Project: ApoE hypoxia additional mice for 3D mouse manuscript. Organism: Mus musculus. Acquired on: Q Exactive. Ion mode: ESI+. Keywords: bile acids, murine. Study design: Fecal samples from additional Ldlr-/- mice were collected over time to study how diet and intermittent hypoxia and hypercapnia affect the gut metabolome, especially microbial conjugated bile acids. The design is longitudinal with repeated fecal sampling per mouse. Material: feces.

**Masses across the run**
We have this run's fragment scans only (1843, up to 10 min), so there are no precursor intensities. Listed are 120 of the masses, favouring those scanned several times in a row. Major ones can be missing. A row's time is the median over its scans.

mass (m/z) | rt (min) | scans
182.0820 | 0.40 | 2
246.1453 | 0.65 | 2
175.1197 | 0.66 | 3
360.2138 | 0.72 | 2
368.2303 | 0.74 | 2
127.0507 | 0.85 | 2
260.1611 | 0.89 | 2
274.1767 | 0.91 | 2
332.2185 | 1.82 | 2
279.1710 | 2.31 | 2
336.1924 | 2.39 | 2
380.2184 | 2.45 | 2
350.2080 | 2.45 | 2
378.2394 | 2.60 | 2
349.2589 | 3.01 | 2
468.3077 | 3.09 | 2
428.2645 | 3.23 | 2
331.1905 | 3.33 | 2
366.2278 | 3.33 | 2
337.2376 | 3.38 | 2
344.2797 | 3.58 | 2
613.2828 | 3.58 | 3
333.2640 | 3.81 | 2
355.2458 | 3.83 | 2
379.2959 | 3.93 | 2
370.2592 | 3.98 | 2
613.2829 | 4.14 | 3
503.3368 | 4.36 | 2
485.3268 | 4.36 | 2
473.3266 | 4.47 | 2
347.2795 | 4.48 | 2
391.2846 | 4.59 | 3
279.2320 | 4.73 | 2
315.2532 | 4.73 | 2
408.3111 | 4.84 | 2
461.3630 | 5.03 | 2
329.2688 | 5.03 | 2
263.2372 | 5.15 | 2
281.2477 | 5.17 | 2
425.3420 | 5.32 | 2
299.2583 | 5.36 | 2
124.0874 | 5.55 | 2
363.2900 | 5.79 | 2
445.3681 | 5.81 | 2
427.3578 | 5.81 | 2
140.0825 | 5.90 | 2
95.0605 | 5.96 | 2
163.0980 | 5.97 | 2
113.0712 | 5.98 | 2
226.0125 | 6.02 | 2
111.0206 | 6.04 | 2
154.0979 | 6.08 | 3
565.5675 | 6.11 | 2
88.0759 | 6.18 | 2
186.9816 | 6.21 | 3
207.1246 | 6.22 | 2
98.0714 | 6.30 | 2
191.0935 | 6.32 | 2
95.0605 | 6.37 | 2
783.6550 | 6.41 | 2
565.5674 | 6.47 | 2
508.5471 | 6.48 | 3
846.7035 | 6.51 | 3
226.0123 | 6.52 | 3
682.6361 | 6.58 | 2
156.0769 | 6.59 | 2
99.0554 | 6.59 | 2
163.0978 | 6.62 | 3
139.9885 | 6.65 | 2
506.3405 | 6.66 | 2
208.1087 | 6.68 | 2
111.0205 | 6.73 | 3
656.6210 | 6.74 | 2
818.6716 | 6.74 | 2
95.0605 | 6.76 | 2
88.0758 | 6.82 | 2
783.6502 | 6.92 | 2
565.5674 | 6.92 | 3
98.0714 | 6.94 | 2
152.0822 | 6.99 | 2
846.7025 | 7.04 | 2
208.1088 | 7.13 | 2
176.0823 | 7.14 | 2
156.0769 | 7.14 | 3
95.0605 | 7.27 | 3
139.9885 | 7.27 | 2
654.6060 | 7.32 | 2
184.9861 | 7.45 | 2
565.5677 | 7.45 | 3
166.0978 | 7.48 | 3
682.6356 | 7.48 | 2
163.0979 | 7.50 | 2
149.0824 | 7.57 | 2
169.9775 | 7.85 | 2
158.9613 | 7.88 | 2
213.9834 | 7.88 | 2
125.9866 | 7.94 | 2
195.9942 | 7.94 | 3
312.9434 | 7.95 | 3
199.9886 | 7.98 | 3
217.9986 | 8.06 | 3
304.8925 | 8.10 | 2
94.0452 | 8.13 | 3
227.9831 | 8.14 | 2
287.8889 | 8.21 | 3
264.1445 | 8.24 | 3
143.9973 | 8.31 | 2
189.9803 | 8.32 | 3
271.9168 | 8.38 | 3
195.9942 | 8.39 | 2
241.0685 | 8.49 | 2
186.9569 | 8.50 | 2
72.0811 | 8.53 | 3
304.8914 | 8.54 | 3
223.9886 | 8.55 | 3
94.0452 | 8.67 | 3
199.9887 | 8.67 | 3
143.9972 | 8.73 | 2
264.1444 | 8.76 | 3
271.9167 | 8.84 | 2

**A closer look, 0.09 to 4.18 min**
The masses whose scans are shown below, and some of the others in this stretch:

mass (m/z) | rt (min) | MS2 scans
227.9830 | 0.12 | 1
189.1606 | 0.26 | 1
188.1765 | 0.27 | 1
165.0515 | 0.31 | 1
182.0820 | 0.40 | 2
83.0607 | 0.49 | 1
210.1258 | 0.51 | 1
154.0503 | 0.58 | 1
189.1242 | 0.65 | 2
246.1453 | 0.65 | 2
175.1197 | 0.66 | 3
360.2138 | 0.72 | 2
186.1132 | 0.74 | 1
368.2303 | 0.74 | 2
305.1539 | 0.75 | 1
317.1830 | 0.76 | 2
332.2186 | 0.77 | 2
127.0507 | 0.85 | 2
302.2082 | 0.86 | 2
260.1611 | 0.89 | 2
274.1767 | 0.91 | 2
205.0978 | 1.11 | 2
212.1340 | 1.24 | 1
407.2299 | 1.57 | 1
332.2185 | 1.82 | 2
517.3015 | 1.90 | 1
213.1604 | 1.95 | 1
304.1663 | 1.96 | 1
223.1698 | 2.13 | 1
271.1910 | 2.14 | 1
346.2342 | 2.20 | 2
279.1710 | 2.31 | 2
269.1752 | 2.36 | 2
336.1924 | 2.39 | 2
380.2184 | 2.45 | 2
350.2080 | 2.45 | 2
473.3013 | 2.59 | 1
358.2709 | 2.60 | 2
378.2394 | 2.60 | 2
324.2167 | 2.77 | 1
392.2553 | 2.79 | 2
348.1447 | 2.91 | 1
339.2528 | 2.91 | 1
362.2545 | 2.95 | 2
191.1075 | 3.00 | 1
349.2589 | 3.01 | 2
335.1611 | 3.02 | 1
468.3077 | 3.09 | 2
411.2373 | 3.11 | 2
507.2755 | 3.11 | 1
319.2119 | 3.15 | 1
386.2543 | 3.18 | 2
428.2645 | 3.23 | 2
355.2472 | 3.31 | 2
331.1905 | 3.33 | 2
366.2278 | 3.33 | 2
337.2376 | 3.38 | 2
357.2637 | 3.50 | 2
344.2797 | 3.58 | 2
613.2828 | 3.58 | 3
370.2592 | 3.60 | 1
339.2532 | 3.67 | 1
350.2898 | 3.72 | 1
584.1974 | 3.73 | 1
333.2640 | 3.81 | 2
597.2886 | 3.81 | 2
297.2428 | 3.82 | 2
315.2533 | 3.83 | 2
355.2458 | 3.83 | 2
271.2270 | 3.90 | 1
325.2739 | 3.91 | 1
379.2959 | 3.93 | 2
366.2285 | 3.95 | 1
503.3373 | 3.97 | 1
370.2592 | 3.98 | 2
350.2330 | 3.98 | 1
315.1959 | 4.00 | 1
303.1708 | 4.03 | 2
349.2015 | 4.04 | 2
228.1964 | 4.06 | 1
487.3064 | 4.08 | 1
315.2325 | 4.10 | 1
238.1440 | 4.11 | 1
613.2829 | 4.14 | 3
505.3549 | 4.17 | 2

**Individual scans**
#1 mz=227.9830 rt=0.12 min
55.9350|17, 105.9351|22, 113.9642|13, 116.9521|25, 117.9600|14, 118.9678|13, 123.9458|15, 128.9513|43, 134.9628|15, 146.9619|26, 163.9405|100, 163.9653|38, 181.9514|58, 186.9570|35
Reads as inorganic or metal-containing ion.

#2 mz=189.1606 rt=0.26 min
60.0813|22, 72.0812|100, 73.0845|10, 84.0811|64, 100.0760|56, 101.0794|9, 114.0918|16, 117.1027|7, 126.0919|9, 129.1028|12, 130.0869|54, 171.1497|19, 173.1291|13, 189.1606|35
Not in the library, but it fragments like N1-Acetylspermidine (CC(=O)NCCCNCCCCN) offset by +0.9840 = +O -HN. That gives C9H20N2O2 ([M+H]+). Treat the relationship as a lead only.
Peak formulas, by exact mass: 189.1606: C9H21N2O2+ (precursor) | 171.1497: C9H19N2O+ | 130.0869: C6H12NO2+ | 129.1028: C6H13N2O+ | 126.0919: C7H12NO+ | 117.1027: C5H13N2O+ | 114.0918: C6H12NO+ | 100.0760: C5H10NO+ | 84.0811: C5H10N+ | 72.0812: C4H10N+

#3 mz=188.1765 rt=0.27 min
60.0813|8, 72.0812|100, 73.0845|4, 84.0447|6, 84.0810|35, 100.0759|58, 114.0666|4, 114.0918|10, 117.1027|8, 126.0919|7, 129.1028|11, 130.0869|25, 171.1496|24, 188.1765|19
N1-Acetylspermidine, C9H21N3O, [M+H]+, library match (level 2). SMILES CC(=O)NCCCNCCCCN. Class: Organic acids and derivatives > Carboximidic acids and derivatives.
Peak formulas, by exact mass: 188.1765: C9H22N3O+ (precursor) | 171.1496: C9H19N2O+ | 129.1028: C6H13N2O+ from *CNCCCNC(C)=O | 117.1027: C5H13N2O+ from *NCCCNC(C)=O | 114.0918: C6H12NO+ | 100.0759: C5H10NO+ from *CCCNC(C)=O | 84.0810: C5H10N+ | 84.0447: C4H6NO+ | 72.0812: C4H10N+ from *CCCCN | 60.0813: C3H10N+

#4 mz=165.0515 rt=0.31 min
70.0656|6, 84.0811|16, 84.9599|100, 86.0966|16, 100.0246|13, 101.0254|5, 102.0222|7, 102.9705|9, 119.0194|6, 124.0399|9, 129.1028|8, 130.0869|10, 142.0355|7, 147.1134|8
Unassigned.

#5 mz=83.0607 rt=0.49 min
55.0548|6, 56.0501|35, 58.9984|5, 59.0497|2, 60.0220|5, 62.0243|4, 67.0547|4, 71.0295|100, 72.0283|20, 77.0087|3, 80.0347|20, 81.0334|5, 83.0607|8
Best ion formula, uncertain: C4H7N2+. A better scan would help confirm this. Some main peaks are unassigned, so the spectrum may be mixed.

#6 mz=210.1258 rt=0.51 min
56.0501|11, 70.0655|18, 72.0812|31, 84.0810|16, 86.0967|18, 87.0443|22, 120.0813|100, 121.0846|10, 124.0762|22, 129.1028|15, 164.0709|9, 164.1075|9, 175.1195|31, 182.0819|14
Fragments with one fitting formula: 164.1075 C10H14NO+, 129.1028 C6H13N2O+, 124.0762 C7H10NO+, 120.0813 C8H10N+, 87.0443 C4H7O2+, 86.0967 C5H12N+, 84.0810 C5H10N+, 72.0812 C4H10N+, 70.0655 C4H8N+, 56.0501 C3H6N+. Often a marker: 120.0813 (phenylalanine immonium), 86.0967 (leucine or isoleucine immonium), 84.0810 (lysine or pipecolate immonium); isomers are possible.

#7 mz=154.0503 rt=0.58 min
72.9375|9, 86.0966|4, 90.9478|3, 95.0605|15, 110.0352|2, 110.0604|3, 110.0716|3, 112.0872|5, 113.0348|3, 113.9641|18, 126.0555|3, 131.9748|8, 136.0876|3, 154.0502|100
Best ion formula, uncertain: C7H8NO3+.

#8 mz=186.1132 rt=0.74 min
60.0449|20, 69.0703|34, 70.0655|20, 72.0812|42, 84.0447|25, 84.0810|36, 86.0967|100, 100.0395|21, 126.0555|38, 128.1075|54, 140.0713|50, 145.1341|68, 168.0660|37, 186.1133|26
Best ion formula, uncertain: C9H16NO3+. A better scan would help confirm this.
Peak formulas, by exact mass: 186.1133: C9H16NO3+ (precursor) | 140.0713: C7H10NO2+ | 128.1075: C7H14NO+ | 126.0555: C6H8NO2+ | 100.0395: C4H6NO2+ | 86.0967: C5H12N+ | 84.0810: C5H10N+ | 84.0447: C4H6NO+ | 72.0812: C4H10N+ | 70.0655: C4H8N+ | 69.0703: C5H9+ | 60.0449: C2H6NO+

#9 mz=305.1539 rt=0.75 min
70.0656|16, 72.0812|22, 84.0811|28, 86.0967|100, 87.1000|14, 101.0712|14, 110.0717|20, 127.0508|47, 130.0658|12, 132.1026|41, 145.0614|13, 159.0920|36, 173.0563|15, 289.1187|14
C12H22N3O6+; most likely C12H21N3O6 as [M+H]+. No structure assigned. What was isolated is the M+1 isotope of that ion.

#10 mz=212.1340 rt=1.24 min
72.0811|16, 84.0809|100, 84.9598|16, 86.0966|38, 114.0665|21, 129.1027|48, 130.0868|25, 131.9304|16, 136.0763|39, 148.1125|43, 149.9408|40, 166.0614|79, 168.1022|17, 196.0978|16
No annotation.

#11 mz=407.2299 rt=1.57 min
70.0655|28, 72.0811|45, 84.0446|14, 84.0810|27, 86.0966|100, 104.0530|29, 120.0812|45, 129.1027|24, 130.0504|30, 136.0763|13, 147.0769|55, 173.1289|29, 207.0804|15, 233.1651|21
Tentatively Leu-Phe-Gln, CC(C)CC(N)C(=O)NC(Cc1ccccc1)C(=O)NC(CCC(N)=O)C(=O)O or a related isomer (C20H30N4O5, [M+H]+). Class: Polypeptides.
Peak formulas, by exact mass: 233.1651: C14H21N2O+ | 207.0804: C15H11O+ | 173.1289: C8H17N2O2+ | 147.0769: C5H11N2O3+ | 136.0763: C8H10NO+ | 130.0504: C5H8NO3+ | 129.1027: C6H13N2O+ | 120.0812: C8H10N+ | 86.0966: C5H12N+ | 84.0810: C5H10N+ | 84.0446: C4H6NO+ | 72.0811: C4H10N+ | 70.0655: C4H8N+
Possible structures for C20H30N4O5 [M+H]+ (probability): 20% Leu-Phe-Gln, CC(C)CC(N)C(=O)NC(Cc1ccccc1)C(=O)NC(CCC(N)=O)C(=O)O | 18% Ile-Phe-Gln, CCC(C)C(N)C(=O)NC(Cc1ccccc1)C(=O)NC(CCC(N)=O)C(=O)O | 62% none of these

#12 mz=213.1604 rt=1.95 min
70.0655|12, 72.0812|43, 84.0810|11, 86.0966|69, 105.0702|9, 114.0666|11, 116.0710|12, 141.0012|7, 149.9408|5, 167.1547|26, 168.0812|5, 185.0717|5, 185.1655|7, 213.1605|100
Best ion formula, uncertain: C11H21N2O2+.
Peak formulas, by exact mass: 213.1605: C11H21N2O2+ (precursor) | 185.1655: C10H21N2O+ | 167.1547: C10H19N2+ | 116.0710: C5H10NO2+ | 105.0702: C8H9+ | 86.0966: C5H12N+ | 84.0810: C5H10N+ | 72.0812: C4H10N+ | 70.0655: C4H8N+

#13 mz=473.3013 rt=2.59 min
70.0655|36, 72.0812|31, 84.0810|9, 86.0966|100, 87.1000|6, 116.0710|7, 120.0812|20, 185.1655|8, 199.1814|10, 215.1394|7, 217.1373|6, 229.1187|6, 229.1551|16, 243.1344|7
Candidate ion formulas, none certain: C27H41N2O5+ 0.74. If C27H41N2O5+: fragments: 243.1344 C11H19N2O4+, 229.1551 C11H21N2O3+, 229.1187 C10H17N2O4+, 215.1394 C10H19N2O3+, 199.1814 C11H23N2O+, 185.1655 C10H21N2O+, 120.0812 C8H10N+, 116.0710 C5H10NO2+, 86.0966 C5H12N+, 84.0810 C5H10N+, 72.0812 C4H10N+, 70.0655 C4H8N+.

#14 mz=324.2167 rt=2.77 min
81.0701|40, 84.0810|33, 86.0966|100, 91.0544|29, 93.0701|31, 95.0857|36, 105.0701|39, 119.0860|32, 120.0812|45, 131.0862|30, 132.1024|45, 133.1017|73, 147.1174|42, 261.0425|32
[M+H]+ of C18H29NO4; probably JA-L-Ile, CCC=CCC1C(=O)CCC1CC(=O)NC(C(=O)O)C(C)CC or a near isomer.
Peak formulas, by exact mass: 147.1174: C11H15+ | 133.1017: C10H13+ | 132.1024: C6H14NO2+ | 131.0862: C10H11+ | 120.0812: C8H10N+ | 119.0860: C9H11+ | 105.0701: C8H9+ | 95.0857: C7H11+ | 93.0701: C7H9+ | 91.0544: C7H7+ | 86.0966: C5H12N+ | 84.0810: C5H10N+ | 81.0701: C6H9+
Possible structures for C18H29NO4 [M+H]+ (probability): 37% JA-L-Ile, CCC=CCC1C(=O)CCC1CC(=O)NC(C(=O)O)C(C)CC | 18% CCC=CCC1C(=O)CCC1CC(=O)NC(CC(C)C)C(=O)O | 45% none of these

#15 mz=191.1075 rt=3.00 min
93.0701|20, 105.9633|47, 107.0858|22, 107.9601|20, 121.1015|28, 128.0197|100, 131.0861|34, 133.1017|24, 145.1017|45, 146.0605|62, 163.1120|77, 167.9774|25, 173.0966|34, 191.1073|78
Best ion formula, uncertain: C12H15O2+.
Peak formulas, by exact mass: 191.1073: C12H15O2+ (precursor) | 173.0966: C12H13O+ | 163.1120: C11H15O+ | 145.1017: C11H13+ | 133.1017: C10H13+ | 131.0861: C10H11+ | 107.0858: C8H11+ | 93.0701: C7H9+

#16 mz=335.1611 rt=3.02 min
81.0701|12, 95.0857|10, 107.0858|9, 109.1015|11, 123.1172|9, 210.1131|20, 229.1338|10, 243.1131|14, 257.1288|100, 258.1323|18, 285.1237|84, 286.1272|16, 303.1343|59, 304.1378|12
C17H23N2O5+; most likely C17H22N2O5 as [M+H]+. No structure assigned.
Peak formulas, by exact mass: 303.1343: C16H19N2O4+ | 285.1237: C16H17N2O3+ | 257.1288: C15H17N2O2+ | 243.1131: C14H15N2O2+ | 229.1338: C14H17N2O+ | 210.1131: C11H16NO3+ | 123.1172: C9H15+ | 109.1015: C8H13+ | 107.0858: C8H11+ | 95.0857: C7H11+ | 81.0701: C6H9+

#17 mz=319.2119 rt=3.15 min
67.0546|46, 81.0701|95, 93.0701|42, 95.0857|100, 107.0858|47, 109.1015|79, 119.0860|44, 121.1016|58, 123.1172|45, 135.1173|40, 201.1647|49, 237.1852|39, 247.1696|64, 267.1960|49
Fragments with one fitting formula: 123.1172 C9H15+, 119.0860 C9H11+, 109.1015 C8H13+, 107.0858 C8H11+, 95.0857 C7H11+, 93.0701 C7H9+, 81.0701 C6H9+, 67.0546 C5H7+.

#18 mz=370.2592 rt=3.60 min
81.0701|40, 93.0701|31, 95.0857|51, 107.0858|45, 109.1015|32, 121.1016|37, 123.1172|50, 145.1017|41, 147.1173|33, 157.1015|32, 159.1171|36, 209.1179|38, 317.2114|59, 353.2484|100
C20H36NO5+; most likely C20H32O5 as [M+NH4]+. No structure assigned.
Peak formulas, by exact mass: 317.2114: C20H29O3+ | 209.1179: C12H17O3+ | 159.1171: C12H15+ | 157.1015: C12H13+ | 147.1173: C11H15+ | 145.1017: C11H13+ | 123.1172: C9H15+ | 109.1015: C8H13+ | 107.0858: C8H11+ | 95.0857: C7H11+ | 93.0701: C7H9+ | 81.0701: C6H9+

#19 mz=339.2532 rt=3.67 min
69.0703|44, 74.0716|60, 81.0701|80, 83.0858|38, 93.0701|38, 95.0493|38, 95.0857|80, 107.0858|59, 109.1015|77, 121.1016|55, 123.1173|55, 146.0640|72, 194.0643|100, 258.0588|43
The ion is C20H35O4+.
Peak formulas, by exact mass: 123.1173: C9H15+ | 109.1015: C8H13+ | 107.0858: C8H11+ | 95.0857: C7H11+ | 95.0493: C6H7O+ | 93.0701: C7H9+ | 83.0858: C6H11+ | 81.0701: C6H9+ | 69.0703: C5H9+

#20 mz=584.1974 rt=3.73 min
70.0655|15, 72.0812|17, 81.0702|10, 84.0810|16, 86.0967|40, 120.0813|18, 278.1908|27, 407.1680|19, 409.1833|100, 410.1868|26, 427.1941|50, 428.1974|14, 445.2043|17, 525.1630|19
Fragments with one fitting formula: 120.0813 C8H10N+, 86.0967 C5H12N+, 84.0810 C5H10N+, 81.0702 C6H9+, 72.0812 C4H10N+, 70.0655 C4H8N+. Often a marker: 120.0813 (phenylalanine immonium), 86.0967 (leucine or isoleucine immonium), 84.0810 (lysine or pipecolate immonium); isomers are possible.

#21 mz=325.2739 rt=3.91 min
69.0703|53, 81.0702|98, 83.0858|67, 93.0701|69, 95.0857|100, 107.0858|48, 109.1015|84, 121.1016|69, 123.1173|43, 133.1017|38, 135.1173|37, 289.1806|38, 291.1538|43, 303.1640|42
Precursor ion composition C20H37O3+; no structure assigned.
Peak formulas, by exact mass: 135.1173: C10H15+ | 133.1017: C10H13+ | 123.1173: C9H15+ | 109.1015: C8H13+ | 107.0858: C8H11+ | 95.0857: C7H11+ | 93.0701: C7H9+ | 83.0858: C6H11+ | 81.0702: C6H9+ | 69.0703: C5H9+

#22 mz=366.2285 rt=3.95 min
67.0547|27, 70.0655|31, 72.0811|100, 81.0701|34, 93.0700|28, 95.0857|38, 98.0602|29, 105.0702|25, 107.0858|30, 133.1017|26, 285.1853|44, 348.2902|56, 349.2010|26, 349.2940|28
The ion is C20H32NO5+.
Peak formulas, by exact mass: 349.2010: C20H29O5+ | 285.1853: C19H25O2+ | 133.1017: C10H13+ | 107.0858: C8H11+ | 105.0702: C8H9+ | 95.0857: C7H11+ | 93.0700: C7H9+ | 81.0701: C6H9+ | 67.0547: C5H7+

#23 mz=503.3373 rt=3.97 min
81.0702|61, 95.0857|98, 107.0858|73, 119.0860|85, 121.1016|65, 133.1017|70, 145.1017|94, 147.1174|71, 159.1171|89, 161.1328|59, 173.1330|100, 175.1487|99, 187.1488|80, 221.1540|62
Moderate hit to ilexgeninA, CC1CCC2(C(=O)O)CCC3(C)C(=CCC4C5(C)CCC(O)C(C)(C(=O)O)C5CCC43C)C2C1(C)O; C30H46O6 as [M+H]+. The formula is firmer than the structure. Class: Lipids and lipid-like molecules / Prenol lipids.
Peak formulas, by exact mass: 221.1540: C14H21O2+ | 187.1488: C14H19+ | 175.1487: C13H19+ | 173.1330: C13H17+ | 161.1328: C12H17+ | 159.1171: C12H15+ | 147.1174: C11H15+ | 145.1017: C11H13+ | 133.1017: C10H13+ | 119.0860: C9H11+ | 107.0858: C8H11+ | 95.0857: C7H11+ | 81.0702: C6H9+

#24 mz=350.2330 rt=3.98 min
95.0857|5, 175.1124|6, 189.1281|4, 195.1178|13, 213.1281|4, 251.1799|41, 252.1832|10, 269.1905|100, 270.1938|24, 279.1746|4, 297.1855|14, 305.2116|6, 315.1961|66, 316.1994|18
Tentatively CC(C)(O)c1ccc2c(c1)C(O)CC1C(C)(C(=O)O)CCCC21C or a related isomer (C20H28O4, [M+NH4]+).
Peak formulas, by exact mass: 315.1961: C20H27O3+ | 305.2116: C19H29O3+ | 297.1855: C20H25O2+ | 279.1746: C20H23O+ | 269.1905: C19H25O+ | 251.1799: C19H23+ | 189.1281: C13H17O+ | 175.1124: C12H15O+ | 95.0857: C7H11+
Possible structures for C20H28O4 [M+NH4]+ (probability): 28% CC(C)(O)c1ccc2c(c1)C(O)CC1C(C)(C(=O)O)CCCC21C | 12% CC(CO)c1ccc2c(c1)C(O)CC1C(C)(C(=O)O)CCCC21C | 5% 1beta,7beta-Dihydroxydehydroabietic acid, CC(C)c1ccc2c(c1)C(O)CC1C(C)(C(=O)O)CCC(O)C21C | 3% CC(C)(O)c1ccc2c(c1)CCC1C(C)(C(=O)O)CCC(O)C21C | 3% CC(O)(CO)c1ccc2c(c1)CCC1C(C)(C(=O)O)CCCC21C | 49% none of these

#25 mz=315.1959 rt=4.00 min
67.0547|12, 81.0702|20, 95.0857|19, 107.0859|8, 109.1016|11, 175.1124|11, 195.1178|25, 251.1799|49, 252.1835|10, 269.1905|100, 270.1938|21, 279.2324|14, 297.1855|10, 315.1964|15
Appears at about the same time as scan 24, and together they fit one molecule, C20H28O4, as [M+NH4]+ there and [M+H-H2O]+ here. The ion is then C20H27O3+.
Peak formulas, by exact mass: 315.1964: C20H27O3+ (precursor) | 297.1855: C20H25O2+ | 269.1905: C19H25O+ | 251.1799: C19H23+ | 195.1178: C15H15+ | 175.1124: C12H15O+ | 109.1016: C8H13+ | 107.0859: C8H11+ | 95.0857: C7H11+ | 81.0702: C6H9+ | 67.0547: C5H7+

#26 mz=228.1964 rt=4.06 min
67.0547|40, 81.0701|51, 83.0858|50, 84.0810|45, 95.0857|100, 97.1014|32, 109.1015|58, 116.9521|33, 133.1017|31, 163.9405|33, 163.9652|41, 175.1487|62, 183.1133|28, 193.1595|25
C13H26NO2+; most likely C13H25NO2 as [M+H]+. No structure assigned.
Peak formulas, by exact mass: 193.1595: C13H21O+ | 175.1487: C13H19+ | 133.1017: C10H13+ | 109.1015: C8H13+ | 97.1014: C7H13+ | 95.0857: C7H11+ | 84.0810: C5H10N+ | 83.0858: C6H11+ | 81.0701: C6H9+ | 67.0547: C5H7+

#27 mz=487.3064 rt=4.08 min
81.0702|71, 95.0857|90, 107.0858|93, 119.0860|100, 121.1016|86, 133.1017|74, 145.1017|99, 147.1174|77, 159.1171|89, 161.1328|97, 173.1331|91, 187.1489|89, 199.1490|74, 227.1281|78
Level 4: C29H43O6+.
Peak formulas, by exact mass: 227.1281: C12H19O4+ | 199.1490: C15H19+ | 187.1489: C14H19+ | 173.1331: C13H17+ | 161.1328: C12H17+ | 159.1171: C12H15+ | 147.1174: C11H15+ | 145.1017: C11H13+ | 133.1017: C10H13+ | 119.0860: C9H11+ | 107.0858: C8H11+ | 95.0857: C7H11+ | 81.0702: C6H9+

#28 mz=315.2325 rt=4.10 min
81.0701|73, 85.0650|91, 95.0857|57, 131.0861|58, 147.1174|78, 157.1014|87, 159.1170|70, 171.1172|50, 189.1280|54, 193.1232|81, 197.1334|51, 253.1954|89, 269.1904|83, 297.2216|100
Neutral losses: H2O to 297.2216, C2H6O to 269.1904. Fragments with one fitting formula: 171.1172 C13H15+, 159.1170 C12H15+, 157.1014 C12H13+, 147.1174 C11H15+, 131.0861 C10H11+, 95.0857 C7H11+, 85.0650 C5H9O+, 81.0701 C6H9+.

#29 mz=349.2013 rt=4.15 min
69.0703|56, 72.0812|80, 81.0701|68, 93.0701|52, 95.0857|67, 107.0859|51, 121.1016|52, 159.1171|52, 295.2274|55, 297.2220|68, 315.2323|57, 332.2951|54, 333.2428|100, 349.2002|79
C20H29O5+; most likely C20H28O5 as [M+H]+. No structure assigned.
Peak formulas, by exact mass: 349.2002: C20H29O5+ (precursor) | 159.1171: C12H15+ | 107.0859: C8H11+ | 95.0857: C7H11+ | 93.0701: C7H9+ | 81.0701: C6H9+ | 69.0703: C5H9+

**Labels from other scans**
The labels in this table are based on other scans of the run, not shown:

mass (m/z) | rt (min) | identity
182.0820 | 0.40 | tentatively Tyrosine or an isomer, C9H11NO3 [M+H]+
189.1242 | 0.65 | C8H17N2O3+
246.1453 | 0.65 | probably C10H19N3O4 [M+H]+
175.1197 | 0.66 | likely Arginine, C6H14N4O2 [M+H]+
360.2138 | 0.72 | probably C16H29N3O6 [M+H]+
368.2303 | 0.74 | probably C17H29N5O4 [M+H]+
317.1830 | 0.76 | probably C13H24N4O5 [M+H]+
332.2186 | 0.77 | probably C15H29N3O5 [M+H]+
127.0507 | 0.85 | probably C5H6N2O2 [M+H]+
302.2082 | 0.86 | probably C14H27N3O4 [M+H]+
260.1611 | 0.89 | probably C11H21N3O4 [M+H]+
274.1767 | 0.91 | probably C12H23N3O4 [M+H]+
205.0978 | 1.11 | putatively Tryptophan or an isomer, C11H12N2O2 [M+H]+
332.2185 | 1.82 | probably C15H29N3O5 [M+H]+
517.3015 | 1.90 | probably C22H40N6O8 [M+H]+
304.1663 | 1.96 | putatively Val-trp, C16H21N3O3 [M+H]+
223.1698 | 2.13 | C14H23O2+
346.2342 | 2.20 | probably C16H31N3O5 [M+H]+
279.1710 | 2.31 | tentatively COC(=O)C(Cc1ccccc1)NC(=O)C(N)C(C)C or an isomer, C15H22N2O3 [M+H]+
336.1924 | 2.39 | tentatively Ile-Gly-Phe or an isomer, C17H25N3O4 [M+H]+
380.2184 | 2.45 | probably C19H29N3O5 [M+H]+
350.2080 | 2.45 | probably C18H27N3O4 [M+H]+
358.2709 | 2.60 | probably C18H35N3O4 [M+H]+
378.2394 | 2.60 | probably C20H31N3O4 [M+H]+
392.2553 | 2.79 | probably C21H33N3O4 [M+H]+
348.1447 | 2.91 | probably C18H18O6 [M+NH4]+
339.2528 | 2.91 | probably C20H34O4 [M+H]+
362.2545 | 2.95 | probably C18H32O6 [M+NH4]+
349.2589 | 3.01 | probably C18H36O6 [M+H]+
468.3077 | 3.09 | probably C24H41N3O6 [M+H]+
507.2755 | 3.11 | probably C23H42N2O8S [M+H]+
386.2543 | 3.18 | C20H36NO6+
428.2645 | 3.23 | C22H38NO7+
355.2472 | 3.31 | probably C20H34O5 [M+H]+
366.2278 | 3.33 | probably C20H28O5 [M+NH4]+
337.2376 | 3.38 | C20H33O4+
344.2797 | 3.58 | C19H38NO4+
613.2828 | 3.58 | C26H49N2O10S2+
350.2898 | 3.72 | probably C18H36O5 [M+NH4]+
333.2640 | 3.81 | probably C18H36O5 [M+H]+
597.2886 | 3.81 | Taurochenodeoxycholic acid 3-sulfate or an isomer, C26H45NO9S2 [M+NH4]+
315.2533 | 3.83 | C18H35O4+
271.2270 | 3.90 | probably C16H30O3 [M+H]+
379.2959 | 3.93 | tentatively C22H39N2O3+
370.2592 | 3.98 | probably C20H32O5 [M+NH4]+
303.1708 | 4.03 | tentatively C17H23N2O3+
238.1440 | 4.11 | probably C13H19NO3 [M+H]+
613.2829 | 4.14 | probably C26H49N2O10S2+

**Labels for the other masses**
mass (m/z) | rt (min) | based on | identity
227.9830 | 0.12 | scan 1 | probably an inorganic or metal-containing ion
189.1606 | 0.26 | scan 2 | probably C9H20N2O2 [M+H]+
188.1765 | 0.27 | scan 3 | putatively N1-Acetylspermidine, C9H21N3O [M+H]+
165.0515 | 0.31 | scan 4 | no label
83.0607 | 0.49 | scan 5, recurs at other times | tentatively C4H7N2+ (the spectrum may be mixed) (perhaps background, or a peak's tail)
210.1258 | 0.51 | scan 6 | no label
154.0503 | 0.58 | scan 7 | tentatively C7H8NO3+
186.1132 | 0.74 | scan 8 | tentatively C9H16NO3+
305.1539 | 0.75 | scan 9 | perhaps an isotope peak of C12H22N3O6+
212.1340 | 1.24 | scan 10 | no label
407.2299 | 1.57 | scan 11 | tentatively Leu-Phe-Gln or an isomer, C20H30N4O5 [M+H]+
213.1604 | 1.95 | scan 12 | tentatively C11H21N2O2+
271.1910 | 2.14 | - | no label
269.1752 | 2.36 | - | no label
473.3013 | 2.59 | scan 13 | no label
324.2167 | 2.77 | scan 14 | likely JA-L-Ile or an isomer, C18H29NO4 [M+H]+
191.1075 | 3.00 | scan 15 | tentatively C12H15O2+
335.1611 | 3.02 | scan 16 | probably C17H22N2O5 [M+H]+
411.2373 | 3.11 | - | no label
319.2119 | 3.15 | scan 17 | no label
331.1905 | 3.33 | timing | probably [M+H-H2O]+ of the molecule that gives 366.2278 (C20H28O5)
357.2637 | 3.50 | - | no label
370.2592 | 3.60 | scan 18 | probably C20H32O5 [M+NH4]+
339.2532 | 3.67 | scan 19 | C20H35O4+
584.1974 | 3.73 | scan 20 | no label
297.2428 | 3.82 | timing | probably [M+H-2H2O]+ of the molecule that gives 333.2640 (C18H36O5)
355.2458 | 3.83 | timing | probably [M+Na]+ of the molecule that gives 333.2640 (C18H36O5)
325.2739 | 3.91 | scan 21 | C20H37O3+
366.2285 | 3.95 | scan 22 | C20H32NO5+
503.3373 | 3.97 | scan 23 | tentatively ilexgeninA or an isomer, C30H46O6 [M+H]+
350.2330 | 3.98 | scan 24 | tentatively CC(C)(O)c1ccc2c(c1)C(O)CC1C(C)(C(=O)O)CCCC21C or an isomer, C20H28O4 [M+NH4]+
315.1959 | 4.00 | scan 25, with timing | probably [M+H-H2O]+ of the molecule that gives 350.2330 (C20H28O4)
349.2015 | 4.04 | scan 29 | probably C20H28O5 [M+H]+
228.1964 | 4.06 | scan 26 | probably C13H25NO2 [M+H]+
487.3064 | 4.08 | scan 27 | C29H43O6+
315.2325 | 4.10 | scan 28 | no label
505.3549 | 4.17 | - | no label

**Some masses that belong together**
- At 3.33 min, 2 masses probably come from one molecule, C20H28O5: 366.2278 [M+NH4]+ and 331.1905 [M+H-H2O]+.
- At 3.81 min, 3 masses probably come from one molecule, C18H36O5: 333.2640 [M+H]+, 355.2458 [M+Na]+ and 297.2428 [M+H-2H2O]+.
- At 3.98 min, 2 masses probably come from one molecule, tentatively CC(C)(O)c1ccc2c(c1)C(O)CC1C(C)(C(=O)O)CCCC21C or an isomer (C20H28O4): 350.2330 [M+NH4]+ and 315.1959 [M+H-H2O]+.